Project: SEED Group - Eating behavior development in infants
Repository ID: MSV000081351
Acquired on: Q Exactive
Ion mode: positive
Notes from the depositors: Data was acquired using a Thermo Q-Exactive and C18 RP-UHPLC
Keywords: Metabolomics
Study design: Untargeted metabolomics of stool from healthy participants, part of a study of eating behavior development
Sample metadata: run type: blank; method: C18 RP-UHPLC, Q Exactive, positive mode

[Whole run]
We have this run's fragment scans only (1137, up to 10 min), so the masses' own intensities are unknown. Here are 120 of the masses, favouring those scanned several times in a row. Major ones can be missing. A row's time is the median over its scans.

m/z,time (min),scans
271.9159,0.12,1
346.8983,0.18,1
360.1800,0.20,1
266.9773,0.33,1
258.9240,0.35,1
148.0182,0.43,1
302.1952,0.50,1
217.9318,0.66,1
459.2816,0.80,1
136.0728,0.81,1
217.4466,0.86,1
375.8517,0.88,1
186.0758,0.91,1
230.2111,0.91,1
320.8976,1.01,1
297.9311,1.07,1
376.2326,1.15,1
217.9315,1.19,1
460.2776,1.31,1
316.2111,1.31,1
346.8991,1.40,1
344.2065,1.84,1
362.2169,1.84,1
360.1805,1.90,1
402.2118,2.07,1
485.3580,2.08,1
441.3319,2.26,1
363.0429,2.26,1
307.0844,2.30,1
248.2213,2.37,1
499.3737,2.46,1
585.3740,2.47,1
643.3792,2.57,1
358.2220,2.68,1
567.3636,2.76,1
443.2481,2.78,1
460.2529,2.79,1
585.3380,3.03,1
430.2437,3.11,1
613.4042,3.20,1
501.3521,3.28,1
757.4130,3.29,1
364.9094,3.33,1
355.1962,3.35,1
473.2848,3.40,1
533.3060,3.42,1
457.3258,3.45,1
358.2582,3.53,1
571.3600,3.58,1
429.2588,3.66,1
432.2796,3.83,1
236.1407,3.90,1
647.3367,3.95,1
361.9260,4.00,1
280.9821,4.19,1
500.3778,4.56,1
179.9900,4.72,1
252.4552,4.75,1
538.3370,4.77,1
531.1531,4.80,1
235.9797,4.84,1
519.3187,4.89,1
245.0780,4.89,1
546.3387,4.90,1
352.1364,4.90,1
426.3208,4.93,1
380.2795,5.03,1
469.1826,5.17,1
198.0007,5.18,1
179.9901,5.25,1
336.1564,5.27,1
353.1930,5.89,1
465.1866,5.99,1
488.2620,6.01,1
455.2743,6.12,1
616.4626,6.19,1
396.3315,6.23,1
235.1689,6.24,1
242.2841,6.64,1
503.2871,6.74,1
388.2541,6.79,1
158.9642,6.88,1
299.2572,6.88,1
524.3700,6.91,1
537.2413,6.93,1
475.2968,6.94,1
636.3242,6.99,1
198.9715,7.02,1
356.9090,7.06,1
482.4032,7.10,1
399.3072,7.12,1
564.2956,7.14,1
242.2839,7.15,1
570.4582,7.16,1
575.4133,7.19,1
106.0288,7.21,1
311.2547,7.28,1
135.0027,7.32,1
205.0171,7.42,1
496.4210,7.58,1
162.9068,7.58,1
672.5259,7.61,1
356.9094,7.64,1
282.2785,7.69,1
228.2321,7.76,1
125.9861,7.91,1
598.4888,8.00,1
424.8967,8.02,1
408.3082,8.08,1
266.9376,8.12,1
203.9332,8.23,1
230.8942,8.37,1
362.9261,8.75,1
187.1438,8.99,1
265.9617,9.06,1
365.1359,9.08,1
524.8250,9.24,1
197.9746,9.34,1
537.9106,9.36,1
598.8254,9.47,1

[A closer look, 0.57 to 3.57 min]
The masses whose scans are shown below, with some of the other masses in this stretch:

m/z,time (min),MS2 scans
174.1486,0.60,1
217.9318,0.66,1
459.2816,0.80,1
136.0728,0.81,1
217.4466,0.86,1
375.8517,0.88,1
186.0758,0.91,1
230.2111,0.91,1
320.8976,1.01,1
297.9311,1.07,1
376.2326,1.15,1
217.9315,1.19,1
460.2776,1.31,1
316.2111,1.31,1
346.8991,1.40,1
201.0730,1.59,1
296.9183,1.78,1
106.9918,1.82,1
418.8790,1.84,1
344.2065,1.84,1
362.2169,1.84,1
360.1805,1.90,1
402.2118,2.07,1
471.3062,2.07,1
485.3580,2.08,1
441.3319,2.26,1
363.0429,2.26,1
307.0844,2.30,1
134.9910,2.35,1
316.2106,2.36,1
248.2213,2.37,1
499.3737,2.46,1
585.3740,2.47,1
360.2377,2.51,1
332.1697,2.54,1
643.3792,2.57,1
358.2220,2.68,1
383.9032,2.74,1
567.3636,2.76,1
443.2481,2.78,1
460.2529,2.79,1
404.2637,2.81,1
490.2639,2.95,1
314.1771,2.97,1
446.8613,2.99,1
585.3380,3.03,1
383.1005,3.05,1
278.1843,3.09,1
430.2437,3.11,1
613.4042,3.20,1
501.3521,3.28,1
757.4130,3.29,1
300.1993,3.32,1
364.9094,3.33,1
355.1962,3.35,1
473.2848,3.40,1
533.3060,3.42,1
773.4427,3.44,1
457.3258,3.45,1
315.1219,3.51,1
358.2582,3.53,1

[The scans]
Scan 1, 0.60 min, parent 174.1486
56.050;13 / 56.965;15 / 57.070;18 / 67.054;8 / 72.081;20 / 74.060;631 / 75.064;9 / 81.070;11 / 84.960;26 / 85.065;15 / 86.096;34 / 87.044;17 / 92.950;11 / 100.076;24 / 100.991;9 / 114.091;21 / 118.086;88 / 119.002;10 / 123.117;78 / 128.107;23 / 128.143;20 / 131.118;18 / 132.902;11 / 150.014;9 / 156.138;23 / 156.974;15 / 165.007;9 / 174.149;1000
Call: Level 3: C9H19NO2 | [M+H]+ | CC1(C)CC(O)CC(C)(C)N1O or isomer. Belongs to Organoheterocyclic compounds > Piperidines.
Fragment ions:
56.050: C3H6N+
57.070: C4H9+
67.054: C5H7+
72.081: C4H10N+
74.060: C3H8NO+
81.070: C6H9+
85.065: C5H9O+
100.076: C5H10NO+
118.086: C5H12NO2+
174.149: C9H20NO2+ (precursor)

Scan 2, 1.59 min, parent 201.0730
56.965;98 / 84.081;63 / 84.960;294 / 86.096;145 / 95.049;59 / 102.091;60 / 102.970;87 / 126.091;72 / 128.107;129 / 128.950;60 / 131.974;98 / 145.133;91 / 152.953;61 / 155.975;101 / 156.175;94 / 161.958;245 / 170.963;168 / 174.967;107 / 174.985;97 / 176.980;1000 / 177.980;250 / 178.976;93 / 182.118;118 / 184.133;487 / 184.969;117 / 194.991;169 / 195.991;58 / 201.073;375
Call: No confident match or formula.

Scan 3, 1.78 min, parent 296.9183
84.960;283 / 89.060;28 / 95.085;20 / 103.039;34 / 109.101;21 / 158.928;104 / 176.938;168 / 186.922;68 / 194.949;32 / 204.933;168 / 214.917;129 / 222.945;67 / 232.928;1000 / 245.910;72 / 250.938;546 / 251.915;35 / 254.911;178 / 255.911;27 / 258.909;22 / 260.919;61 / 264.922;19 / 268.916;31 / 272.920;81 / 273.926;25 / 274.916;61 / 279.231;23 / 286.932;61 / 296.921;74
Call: Likely inorganic or metal-containing ion.

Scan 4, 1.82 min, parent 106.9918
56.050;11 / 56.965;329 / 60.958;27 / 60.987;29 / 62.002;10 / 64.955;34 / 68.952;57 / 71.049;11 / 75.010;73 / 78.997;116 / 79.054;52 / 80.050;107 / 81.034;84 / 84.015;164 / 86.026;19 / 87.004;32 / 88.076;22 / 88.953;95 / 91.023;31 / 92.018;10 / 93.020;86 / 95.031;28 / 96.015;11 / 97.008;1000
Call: Mass differences fit CO to 78.997.

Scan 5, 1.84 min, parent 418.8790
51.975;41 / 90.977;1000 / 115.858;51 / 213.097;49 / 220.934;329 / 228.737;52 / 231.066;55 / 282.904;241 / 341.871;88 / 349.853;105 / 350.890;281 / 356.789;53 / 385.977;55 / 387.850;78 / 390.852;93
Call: Likely inorganic or metal-containing ion.

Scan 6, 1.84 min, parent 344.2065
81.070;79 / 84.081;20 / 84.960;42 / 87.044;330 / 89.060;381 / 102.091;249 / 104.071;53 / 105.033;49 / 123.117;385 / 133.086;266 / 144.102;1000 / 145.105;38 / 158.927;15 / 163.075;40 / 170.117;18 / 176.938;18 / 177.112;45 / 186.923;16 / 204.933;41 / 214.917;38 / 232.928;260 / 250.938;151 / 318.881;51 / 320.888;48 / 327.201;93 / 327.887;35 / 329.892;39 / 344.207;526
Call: Best ion formula, uncertain: C17H30NO6+. The call may need more than this one scan.
Fragment ions:
81.070: C6H9+
87.044: C4H7O2+
89.060: C4H9O2+
105.033: C7H5O+
123.117: C9H15+
133.086: C6H13O3+
177.112: C8H17O4+
344.207: C17H30NO6+ (precursor)

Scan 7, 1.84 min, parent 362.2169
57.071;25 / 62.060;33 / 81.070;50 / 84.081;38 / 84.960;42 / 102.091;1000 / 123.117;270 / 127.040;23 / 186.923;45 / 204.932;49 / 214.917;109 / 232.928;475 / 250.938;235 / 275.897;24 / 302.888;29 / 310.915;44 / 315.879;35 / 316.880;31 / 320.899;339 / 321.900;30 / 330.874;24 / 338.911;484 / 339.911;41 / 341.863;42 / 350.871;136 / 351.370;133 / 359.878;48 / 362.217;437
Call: Best ion formula, uncertain: C17H32NO7+. The call may need more than this one scan. Some main peaks are unassigned, so the spectrum may be mixed.

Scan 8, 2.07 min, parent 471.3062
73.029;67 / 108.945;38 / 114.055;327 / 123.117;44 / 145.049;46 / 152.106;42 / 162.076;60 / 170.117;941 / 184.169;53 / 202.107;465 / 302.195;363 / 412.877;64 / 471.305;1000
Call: Ranked ion formulas (unconfirmed): C24H43N2O7+, score 0.65. Assuming C24H43N2O7+: fragments: 302.195 C15H28NO5+, 202.107 C9H16NO4+, 184.169 C11H22NO+, 170.117 C9H16NO2+, 162.076 C6H12NO4+, 145.049 C6H9O4+, 123.117 C9H15+, 114.055 C5H8NO2+, 73.029 C3H5O2+.

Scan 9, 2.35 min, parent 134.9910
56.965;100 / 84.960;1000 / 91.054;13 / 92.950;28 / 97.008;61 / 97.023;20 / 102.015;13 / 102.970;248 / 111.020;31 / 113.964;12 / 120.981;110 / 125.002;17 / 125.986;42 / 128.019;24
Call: Likely inorganic or metal-containing ion. A better scan would help confirm this.

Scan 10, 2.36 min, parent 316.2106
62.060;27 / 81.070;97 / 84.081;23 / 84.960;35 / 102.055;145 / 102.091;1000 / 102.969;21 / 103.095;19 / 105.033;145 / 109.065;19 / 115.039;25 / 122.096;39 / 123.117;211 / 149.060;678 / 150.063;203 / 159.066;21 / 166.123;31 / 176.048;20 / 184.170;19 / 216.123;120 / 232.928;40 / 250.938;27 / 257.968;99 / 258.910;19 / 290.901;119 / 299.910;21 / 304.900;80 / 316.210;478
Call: Ion C16H30NO5+, likely [M+H]+ of C16H29NO5; structure open. Likely class: Fatty Acyls.
Fragment ions:
81.070: C6H9+
102.055: C4H8NO2+
102.091: C5H12NO+
105.033: C7H5O+
123.117: C9H15+
149.060: C9H9O2+
216.123: C10H18NO4+
316.210: C16H30NO5+ (precursor)
Structure candidates for C16H29NO5 [M+H]+, most likely first:
COC(=O)CCC(=O)OCCN1C(C)(C)CC(O)CC1(C)C 0.21
COC(=O)CCC(=O)OC1CC(C)(C)N(CCO)C(C)(C)C1 (in silico) 0.06
something else 0.73

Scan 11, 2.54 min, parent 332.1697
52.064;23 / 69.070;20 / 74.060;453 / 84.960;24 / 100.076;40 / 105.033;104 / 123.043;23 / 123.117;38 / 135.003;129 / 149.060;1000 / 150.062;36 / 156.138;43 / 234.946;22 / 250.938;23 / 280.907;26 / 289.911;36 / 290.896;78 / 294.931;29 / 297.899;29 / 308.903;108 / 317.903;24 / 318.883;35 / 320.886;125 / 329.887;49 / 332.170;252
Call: Best ion formula, uncertain: C15H26NO7+. The call may need more than this one scan.
Fragment ions:
105.033: C7H5O+
149.060: C9H9O2+
156.138: C9H18NO+
332.170: C15H26NO7+ (precursor)

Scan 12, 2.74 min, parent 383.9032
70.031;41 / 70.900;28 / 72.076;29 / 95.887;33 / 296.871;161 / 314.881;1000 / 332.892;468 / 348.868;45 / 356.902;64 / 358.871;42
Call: Likely inorganic or metal-containing ion.

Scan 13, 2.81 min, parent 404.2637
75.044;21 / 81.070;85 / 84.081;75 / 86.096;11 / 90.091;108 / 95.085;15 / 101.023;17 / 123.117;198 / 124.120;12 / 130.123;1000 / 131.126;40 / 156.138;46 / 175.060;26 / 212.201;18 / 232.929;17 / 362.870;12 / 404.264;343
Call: Best ion formula, uncertain: C20H38NO7+.
Fragment ions:
81.070: C6H9+
84.081: C5H10N+
90.091: C4H12NO+
123.117: C9H15+
130.123: C7H16NO+
156.138: C9H18NO+
404.264: C20H38NO7+ (precursor)

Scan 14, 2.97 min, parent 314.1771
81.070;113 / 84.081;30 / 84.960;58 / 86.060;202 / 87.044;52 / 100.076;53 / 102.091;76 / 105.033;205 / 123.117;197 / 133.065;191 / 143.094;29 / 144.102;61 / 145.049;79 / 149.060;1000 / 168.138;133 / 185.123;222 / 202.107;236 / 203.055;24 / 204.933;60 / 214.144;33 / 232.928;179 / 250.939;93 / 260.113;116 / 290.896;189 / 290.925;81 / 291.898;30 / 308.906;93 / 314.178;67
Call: Low-mass fragments fit 168.138 C10H18NO+, 144.102 C7H14NO2+, 123.117 C9H15+, 102.091 C5H12NO+, 100.076 C5H10NO+, 87.044 C4H7O2+, 86.060 C4H8NO+, 81.070 C6H9+. Ranked ion formulas (unconfirmed): C16H28NO3S+, score 0.15.

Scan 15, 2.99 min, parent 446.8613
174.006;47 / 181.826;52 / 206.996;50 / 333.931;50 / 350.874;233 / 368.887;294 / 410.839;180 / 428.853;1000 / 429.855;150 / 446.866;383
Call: Likely inorganic or metal-containing ion.

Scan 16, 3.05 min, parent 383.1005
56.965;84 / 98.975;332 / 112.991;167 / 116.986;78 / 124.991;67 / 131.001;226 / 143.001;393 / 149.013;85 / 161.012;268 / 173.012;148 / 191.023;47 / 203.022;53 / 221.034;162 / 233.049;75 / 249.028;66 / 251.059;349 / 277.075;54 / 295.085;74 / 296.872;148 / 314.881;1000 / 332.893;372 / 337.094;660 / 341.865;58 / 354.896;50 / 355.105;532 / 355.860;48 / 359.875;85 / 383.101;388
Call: Mass differences fit CO to 355.105, CH2O2 to 337.094, C5H8O4 to 251.059.

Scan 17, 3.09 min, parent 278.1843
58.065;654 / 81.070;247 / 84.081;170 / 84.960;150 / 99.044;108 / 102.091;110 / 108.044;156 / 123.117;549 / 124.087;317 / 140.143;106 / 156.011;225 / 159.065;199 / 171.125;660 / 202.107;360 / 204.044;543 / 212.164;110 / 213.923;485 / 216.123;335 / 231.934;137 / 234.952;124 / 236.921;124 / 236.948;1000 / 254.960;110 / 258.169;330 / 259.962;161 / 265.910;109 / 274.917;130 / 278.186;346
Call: Low-mass fragments fit 140.143 C9H18N+, 124.087 C6H10N3+, 123.117 C9H15+, 102.091 C5H12NO+, 99.044 C5H7O2+, 84.081 C5H10N+, 81.070 C6H9+, 58.065 C3H8N+.

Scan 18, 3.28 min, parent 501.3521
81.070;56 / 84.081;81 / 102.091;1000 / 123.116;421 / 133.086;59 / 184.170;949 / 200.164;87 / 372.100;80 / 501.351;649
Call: Ranked ion formulas (unconfirmed): C26H49N2O7+, score 0.58. Assuming C26H49N2O7+: fragment formulas: 200.164 C11H22NO2+, 184.170 C11H22NO+, 123.116 C9H15+, 102.091 C5H12NO+, 84.081 C5H10N+, 81.070 C6H9+.

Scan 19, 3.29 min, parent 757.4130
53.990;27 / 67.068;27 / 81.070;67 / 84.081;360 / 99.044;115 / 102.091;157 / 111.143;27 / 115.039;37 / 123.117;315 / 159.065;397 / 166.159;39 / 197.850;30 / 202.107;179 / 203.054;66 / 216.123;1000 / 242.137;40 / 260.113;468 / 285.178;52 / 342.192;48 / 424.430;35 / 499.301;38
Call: Low-mass fragments fit 159.065 C7H11O4+, 123.117 C9H15+, 102.091 C5H12NO+, 99.044 C5H7O2+, 84.081 C5H10N+, 81.070 C6H9+.

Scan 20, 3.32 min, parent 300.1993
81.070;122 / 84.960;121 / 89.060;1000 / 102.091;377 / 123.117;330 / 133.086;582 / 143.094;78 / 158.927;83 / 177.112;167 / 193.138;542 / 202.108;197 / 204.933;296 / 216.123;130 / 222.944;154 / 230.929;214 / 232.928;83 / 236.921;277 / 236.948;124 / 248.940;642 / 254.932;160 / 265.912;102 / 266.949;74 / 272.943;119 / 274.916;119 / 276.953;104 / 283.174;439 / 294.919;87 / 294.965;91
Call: Mass differences fit NH3 to 283.174. Low-mass fragments fit 123.117 C9H15+, 102.091 C5H12NO+, 89.060 C4H9O2+, 81.070 C6H9+.

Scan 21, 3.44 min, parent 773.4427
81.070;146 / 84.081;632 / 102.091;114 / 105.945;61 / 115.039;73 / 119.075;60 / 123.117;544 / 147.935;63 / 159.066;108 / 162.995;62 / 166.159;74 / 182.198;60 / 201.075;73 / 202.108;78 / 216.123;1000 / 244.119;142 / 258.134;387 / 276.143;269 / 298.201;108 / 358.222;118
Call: Low-mass fragments fit 166.159 C11H20N+, 123.117 C9H15+, 115.039 C5H7O3+, 102.091 C5H12NO+, 84.081 C5H10N+, 81.070 C6H9+.

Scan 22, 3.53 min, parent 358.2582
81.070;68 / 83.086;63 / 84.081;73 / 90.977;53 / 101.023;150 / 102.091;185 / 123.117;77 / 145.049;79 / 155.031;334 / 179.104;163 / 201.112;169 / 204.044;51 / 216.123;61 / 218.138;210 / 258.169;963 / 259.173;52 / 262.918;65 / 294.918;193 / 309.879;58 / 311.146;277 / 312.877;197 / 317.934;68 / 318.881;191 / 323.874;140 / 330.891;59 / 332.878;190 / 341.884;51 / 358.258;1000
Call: Ion C19H36NO5+, likely [M+H]+ of C19H35NO5; structure open.

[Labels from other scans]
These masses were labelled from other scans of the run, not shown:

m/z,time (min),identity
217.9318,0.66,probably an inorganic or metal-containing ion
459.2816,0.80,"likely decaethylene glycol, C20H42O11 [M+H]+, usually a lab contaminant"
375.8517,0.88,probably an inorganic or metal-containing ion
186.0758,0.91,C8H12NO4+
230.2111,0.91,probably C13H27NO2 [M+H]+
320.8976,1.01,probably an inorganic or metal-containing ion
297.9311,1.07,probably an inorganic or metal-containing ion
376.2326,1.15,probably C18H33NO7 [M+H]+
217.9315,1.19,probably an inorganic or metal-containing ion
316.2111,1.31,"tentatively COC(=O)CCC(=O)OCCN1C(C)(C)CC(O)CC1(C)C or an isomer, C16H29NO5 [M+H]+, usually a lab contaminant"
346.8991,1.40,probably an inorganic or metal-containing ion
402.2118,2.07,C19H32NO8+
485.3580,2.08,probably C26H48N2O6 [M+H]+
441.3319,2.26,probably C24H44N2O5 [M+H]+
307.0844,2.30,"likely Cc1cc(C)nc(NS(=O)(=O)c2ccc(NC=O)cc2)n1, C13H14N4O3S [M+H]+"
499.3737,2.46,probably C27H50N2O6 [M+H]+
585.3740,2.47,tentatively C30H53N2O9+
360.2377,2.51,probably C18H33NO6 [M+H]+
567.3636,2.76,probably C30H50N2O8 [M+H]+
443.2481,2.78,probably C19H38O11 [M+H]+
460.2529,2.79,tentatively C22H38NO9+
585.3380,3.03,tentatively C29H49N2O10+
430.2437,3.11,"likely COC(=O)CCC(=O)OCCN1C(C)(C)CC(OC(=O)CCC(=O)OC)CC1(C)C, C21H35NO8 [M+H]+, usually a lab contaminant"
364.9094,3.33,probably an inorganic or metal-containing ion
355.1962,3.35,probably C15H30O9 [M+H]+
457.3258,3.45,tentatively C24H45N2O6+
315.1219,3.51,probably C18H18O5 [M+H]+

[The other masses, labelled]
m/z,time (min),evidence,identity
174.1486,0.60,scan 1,"tentatively CC1(C)CC(O)CC(C)(C)N1O or an isomer, C9H19NO2 [M+H]+"
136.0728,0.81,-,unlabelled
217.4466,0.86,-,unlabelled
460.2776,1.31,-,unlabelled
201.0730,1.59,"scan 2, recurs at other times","unlabelled (perhaps background, or a peak's tail)"
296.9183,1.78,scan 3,probably an inorganic or metal-containing ion
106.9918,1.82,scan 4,unlabelled
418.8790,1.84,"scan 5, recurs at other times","probably an inorganic or metal-containing ion (perhaps background, or a peak's tail)"
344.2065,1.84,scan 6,tentatively C17H30NO6+
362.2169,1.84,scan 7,tentatively C17H32NO7+ (the spectrum may be mixed)
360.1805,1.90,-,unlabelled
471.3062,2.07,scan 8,unlabelled
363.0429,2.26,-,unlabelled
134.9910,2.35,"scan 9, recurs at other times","probably an inorganic or metal-containing ion (perhaps background, or a peak's tail)"
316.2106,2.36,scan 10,probably C16H29NO5 [M+H]+
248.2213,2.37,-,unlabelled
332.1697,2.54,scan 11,tentatively C15H26NO7+
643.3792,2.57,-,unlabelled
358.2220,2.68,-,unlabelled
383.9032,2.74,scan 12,probably an inorganic or metal-containing ion
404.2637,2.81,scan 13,tentatively C20H38NO7+
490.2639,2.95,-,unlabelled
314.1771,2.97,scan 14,unlabelled
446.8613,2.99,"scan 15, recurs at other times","probably an inorganic or metal-containing ion (perhaps background, or a peak's tail)"
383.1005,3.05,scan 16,unlabelled
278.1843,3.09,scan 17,unlabelled
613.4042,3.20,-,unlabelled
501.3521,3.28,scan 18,unlabelled
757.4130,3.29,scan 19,unlabelled
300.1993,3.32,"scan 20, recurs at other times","unlabelled (perhaps background, or a peak's tail)"
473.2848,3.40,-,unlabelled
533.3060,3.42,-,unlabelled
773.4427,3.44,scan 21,unlabelled
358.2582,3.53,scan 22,probably C19H35NO5 [M+H]+